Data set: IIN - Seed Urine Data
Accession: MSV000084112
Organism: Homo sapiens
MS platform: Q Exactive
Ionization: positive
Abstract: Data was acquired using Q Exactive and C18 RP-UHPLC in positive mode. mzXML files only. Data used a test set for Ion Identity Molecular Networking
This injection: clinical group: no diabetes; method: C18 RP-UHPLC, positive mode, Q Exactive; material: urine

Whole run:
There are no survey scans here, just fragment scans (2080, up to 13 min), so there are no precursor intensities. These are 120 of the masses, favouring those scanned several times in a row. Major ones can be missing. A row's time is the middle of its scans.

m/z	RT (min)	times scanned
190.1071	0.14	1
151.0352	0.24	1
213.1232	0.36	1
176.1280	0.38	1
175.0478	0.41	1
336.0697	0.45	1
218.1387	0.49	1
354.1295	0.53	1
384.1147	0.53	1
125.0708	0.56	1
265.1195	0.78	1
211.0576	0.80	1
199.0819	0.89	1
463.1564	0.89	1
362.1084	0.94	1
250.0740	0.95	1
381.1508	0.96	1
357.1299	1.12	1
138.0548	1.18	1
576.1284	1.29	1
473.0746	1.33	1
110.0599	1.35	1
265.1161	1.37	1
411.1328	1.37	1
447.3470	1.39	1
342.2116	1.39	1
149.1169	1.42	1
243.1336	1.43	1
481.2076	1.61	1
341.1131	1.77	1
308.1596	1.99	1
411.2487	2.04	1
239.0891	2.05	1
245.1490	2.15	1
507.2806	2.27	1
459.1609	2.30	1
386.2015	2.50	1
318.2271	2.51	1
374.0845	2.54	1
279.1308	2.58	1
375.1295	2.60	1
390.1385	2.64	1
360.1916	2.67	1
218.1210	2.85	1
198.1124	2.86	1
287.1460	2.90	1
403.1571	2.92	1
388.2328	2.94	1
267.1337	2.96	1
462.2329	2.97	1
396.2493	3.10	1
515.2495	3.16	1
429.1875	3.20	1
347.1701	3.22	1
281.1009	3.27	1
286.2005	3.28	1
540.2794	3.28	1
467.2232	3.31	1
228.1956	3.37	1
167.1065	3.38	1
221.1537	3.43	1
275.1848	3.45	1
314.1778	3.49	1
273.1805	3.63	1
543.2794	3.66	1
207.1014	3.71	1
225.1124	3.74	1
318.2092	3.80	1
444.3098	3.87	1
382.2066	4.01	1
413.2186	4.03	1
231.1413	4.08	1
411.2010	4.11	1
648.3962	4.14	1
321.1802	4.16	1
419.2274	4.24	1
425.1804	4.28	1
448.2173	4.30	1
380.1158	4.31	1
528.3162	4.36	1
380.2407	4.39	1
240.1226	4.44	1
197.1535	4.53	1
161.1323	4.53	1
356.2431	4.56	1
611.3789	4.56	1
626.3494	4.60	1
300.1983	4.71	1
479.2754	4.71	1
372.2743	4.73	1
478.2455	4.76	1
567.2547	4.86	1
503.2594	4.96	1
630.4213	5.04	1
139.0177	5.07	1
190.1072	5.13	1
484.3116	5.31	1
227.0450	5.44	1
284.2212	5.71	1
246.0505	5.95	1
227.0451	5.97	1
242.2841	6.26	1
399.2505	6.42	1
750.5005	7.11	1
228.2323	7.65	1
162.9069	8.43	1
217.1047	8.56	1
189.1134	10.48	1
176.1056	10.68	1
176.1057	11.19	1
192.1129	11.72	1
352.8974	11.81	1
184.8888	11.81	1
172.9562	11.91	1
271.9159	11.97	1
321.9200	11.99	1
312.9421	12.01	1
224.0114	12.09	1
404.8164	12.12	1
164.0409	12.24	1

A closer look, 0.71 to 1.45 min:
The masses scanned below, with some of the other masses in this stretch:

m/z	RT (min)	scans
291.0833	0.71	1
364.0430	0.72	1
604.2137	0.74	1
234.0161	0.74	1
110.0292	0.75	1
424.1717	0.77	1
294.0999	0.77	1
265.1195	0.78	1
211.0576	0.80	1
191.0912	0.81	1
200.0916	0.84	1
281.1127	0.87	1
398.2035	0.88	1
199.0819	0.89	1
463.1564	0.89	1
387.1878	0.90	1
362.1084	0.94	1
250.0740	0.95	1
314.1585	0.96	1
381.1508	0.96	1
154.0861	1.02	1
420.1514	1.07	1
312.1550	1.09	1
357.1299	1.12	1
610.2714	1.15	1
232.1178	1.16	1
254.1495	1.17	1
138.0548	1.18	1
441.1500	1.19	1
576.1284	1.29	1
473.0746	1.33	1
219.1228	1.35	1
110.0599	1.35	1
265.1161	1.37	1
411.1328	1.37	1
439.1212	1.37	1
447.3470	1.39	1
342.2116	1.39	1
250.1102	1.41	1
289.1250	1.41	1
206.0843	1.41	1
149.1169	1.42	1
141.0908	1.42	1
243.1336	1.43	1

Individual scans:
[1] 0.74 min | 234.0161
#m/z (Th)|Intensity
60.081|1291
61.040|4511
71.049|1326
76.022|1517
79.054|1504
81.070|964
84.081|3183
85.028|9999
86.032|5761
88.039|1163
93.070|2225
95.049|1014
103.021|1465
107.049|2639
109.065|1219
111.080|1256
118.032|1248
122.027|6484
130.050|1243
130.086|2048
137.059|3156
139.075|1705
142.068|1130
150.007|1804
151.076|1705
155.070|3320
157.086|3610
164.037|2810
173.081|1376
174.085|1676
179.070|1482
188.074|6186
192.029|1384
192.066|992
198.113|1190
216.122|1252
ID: By mass alone: 130.050 C5H8NO3+, 88.039 C3H6NO2+, 85.028 C4H5O2+, 79.054 C6H7+, 71.049 C4H7O+. Commonly read as 85.028 (the acylcarnitine marker), though other structures fit.

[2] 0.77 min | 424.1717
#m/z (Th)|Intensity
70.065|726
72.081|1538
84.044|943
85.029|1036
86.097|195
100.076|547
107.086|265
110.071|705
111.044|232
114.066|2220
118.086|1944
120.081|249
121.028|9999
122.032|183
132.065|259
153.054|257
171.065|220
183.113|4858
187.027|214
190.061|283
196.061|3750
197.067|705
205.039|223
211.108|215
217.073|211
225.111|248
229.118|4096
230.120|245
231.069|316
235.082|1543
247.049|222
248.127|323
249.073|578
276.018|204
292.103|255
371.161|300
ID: Candidate ion formulas, none certain: C19H26N3O8+ 0.31. By mass alone: 118.086 C5H12NO2+, 114.066 C4H8N3O+, 85.029 C4H5O2+, 84.044 C4H6NO+, 72.081 C4H10N+.

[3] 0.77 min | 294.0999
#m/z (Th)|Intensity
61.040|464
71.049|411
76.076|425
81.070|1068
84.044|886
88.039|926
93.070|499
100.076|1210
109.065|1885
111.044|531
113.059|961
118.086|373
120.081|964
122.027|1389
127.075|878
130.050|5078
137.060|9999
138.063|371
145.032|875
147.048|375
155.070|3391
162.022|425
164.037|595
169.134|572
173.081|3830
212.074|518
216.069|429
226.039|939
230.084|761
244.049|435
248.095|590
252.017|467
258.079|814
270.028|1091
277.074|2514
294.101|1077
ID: Assigned product ions: 137.060 C8H9O2+, 130.050 C5H8NO3+. Likely formula C11H19NO6S ([M+H]+, ion C11H20NO6S+). Confidence 0.95.

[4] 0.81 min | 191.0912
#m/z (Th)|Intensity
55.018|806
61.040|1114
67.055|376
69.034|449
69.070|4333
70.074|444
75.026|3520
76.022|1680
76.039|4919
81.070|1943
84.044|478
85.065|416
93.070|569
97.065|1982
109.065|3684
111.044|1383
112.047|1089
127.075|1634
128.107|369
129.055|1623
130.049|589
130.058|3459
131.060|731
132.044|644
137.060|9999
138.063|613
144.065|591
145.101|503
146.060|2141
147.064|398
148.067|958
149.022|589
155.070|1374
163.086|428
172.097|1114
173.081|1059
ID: Likely formula C8H14O5 ([M+H]+, ion C8H15O5+). Confidence 0.92.

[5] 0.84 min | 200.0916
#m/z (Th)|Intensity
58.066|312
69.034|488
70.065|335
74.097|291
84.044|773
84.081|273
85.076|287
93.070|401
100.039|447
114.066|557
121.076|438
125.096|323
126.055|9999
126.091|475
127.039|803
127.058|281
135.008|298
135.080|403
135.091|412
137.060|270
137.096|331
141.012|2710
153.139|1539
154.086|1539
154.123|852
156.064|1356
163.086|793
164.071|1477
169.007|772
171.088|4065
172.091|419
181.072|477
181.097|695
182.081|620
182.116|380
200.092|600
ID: Fragment formulas: 164.071 C9H10NO2+, 154.086 C8H12NO2+, 126.055 C6H8NO2+. Composition C9H14NO4+; not identified further. Confidence 0.99.

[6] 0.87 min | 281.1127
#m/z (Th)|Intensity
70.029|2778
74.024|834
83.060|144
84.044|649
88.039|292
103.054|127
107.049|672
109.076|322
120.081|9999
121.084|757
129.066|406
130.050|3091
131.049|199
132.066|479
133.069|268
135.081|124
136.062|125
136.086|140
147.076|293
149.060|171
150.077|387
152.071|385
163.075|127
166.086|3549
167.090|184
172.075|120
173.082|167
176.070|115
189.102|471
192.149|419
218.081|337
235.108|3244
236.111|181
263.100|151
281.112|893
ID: Composition C13H17N2O5+; not identified further. Confidence 1.00.

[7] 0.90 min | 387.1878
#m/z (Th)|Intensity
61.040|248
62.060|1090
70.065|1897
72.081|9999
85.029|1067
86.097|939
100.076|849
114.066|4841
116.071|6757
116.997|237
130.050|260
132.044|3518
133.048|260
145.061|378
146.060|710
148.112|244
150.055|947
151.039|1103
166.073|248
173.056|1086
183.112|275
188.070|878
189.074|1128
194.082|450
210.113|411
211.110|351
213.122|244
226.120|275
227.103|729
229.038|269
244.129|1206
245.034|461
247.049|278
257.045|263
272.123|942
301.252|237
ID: By mass alone: 116.071 C5H10NO2+, 114.066 C4H8N3O+, 72.081 C4H10N+, 70.065 C4H8N+, 62.060 C2H8NO+. Commonly read as 70.065 (proline immonium), though other structures fit.

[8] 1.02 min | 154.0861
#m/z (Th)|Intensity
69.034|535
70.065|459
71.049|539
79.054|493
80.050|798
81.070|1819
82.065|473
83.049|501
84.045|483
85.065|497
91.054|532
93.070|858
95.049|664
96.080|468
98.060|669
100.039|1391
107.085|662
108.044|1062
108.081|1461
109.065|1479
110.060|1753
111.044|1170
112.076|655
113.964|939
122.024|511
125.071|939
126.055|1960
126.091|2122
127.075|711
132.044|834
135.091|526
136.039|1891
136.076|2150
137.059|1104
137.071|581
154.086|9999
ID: Tentative composition C8H12NO2+. Confidence 0.87.

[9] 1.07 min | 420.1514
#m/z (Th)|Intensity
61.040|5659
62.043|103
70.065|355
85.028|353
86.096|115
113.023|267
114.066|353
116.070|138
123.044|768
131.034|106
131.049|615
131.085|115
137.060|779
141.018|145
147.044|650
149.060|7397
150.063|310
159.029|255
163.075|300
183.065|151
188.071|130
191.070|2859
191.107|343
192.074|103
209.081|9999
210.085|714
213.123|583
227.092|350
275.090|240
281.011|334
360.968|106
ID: Likely formula C17H22O11 ([M+NH4]+, ion C17H26NO11+). Confidence 0.95.
Chance of each structure for C17H22O11 [M+NH4]+:
  O=C(CCC(O)Cc1ccc(O)c(O)c1)OC1OC(C(=O)O)C(O)C(O)C1O 18%
  O=C(CCC(O)Cc1cc(O)cc(O)c1)OC1OC(C(=O)O)C(O)C(O)C1O 4%
  not listed 78%

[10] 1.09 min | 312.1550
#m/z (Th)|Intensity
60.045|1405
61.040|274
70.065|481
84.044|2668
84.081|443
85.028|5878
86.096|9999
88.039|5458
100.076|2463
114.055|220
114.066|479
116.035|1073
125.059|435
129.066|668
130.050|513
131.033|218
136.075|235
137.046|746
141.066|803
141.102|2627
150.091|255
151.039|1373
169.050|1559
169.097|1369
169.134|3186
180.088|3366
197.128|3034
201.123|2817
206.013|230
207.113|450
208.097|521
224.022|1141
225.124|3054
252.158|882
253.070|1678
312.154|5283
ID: Tentative composition C14H22N3O5+. Another ion of the same compound would help confirm this. Confidence 0.75.

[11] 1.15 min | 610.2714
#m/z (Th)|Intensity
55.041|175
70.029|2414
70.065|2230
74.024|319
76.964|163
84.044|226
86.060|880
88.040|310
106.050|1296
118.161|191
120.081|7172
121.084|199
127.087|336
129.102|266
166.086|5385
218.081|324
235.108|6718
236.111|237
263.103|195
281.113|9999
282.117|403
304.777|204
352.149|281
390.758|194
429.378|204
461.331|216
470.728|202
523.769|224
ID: Fragments: 281.113 C13H17N2O5+, 120.081 C8H10N+. Composition C27H40N5O11+; not identified further. Confidence 0.92.

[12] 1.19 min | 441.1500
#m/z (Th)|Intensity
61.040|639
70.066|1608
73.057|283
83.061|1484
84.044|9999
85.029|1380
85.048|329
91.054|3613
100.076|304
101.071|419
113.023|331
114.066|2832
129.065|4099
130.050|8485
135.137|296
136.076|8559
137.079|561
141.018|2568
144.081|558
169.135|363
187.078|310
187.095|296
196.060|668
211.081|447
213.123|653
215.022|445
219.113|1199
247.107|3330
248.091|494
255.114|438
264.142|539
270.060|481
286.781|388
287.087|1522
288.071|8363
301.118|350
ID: Likely formula C19H24N2O10 ([M+H]+, ion C19H25N2O10+). Confidence 0.97. Class: Carboxylic acids and derivatives.
Chance of each structure for C19H24N2O10 [M+H]+:
  NC(=O)CCC(NC(=O)Cc1ccccc1)C(=O)OC1OC(C(=O)O)C(O)C(O)C1O (in silico) 10%
  not listed 90%

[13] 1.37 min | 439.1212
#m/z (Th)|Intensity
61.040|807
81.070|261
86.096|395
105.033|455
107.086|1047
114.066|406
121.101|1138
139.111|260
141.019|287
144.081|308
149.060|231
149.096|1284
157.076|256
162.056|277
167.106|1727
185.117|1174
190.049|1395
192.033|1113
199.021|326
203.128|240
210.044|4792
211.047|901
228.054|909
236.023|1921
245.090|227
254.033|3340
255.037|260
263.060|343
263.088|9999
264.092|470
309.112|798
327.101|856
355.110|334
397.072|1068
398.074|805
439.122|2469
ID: Likely formula C18H24O11 ([M+Na]+, ion C18H24NaO11+). Another ion of the same compound would help confirm this. Confidence 0.90.

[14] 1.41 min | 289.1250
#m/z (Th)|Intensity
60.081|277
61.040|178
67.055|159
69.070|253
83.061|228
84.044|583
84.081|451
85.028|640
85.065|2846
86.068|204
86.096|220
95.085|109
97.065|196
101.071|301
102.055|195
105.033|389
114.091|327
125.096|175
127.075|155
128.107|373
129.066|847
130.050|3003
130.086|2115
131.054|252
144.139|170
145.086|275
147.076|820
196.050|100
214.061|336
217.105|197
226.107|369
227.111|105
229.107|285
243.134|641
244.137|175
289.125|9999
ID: By mass alone: 129.066 C5H9N2O2+, 85.065 C5H9O+, 85.028 C4H5O2+, 84.081 C5H10N+, 84.044 C4H6NO+. Commonly read as 85.028 (the acylcarnitine marker), 84.081 (lysine or pipecolate immonium), 84.044 (glutamate or glutamine fragment), though other structures fit.

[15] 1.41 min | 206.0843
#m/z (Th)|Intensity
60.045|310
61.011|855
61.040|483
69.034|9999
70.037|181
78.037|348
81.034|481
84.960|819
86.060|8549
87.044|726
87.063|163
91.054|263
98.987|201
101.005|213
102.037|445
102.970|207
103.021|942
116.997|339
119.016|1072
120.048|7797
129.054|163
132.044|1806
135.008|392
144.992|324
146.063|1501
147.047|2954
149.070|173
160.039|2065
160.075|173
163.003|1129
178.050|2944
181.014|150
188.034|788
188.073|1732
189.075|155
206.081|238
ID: Likely formula C8H15NO3S ([M+H]+, ion C8H16NO3S+). Confidence 0.96.

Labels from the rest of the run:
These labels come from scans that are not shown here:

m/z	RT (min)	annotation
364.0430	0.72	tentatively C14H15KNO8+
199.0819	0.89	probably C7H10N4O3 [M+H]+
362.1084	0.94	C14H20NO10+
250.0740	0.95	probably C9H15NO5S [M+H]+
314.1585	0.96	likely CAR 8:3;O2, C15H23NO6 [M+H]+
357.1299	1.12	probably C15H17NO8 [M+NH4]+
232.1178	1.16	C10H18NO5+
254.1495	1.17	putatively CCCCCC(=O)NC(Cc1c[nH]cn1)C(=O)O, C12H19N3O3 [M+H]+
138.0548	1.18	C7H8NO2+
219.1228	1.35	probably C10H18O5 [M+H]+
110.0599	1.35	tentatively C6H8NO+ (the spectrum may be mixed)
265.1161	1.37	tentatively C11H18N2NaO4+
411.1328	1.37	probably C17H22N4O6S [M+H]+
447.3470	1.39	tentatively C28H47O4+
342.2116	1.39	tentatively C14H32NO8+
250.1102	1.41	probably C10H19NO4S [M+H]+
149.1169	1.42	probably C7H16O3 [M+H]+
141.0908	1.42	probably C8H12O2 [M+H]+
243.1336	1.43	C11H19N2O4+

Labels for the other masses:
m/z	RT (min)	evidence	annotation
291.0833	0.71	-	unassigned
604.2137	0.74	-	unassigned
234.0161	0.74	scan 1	unassigned
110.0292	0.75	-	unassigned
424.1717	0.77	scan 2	unassigned
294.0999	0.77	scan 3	probably C11H19NO6S [M+H]+
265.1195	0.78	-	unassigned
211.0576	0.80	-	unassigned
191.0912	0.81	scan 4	probably C8H14O5 [M+H]+
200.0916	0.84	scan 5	C9H14NO4+
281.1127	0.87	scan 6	C13H17N2O5+
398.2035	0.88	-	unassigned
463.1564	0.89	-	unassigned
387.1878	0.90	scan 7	unassigned
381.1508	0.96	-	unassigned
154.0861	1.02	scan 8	tentatively C8H12NO2+
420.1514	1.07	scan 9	probably C17H22O11 [M+NH4]+
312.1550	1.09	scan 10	tentatively C14H22N3O5+
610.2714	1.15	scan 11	C27H40N5O11+
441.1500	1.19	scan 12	probably C19H24N2O10 [M+H]+
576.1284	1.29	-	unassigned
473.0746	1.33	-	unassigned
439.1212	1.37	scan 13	probably C18H24O11 [M+Na]+
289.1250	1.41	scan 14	unassigned
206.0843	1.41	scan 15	probably C8H15NO3S [M+H]+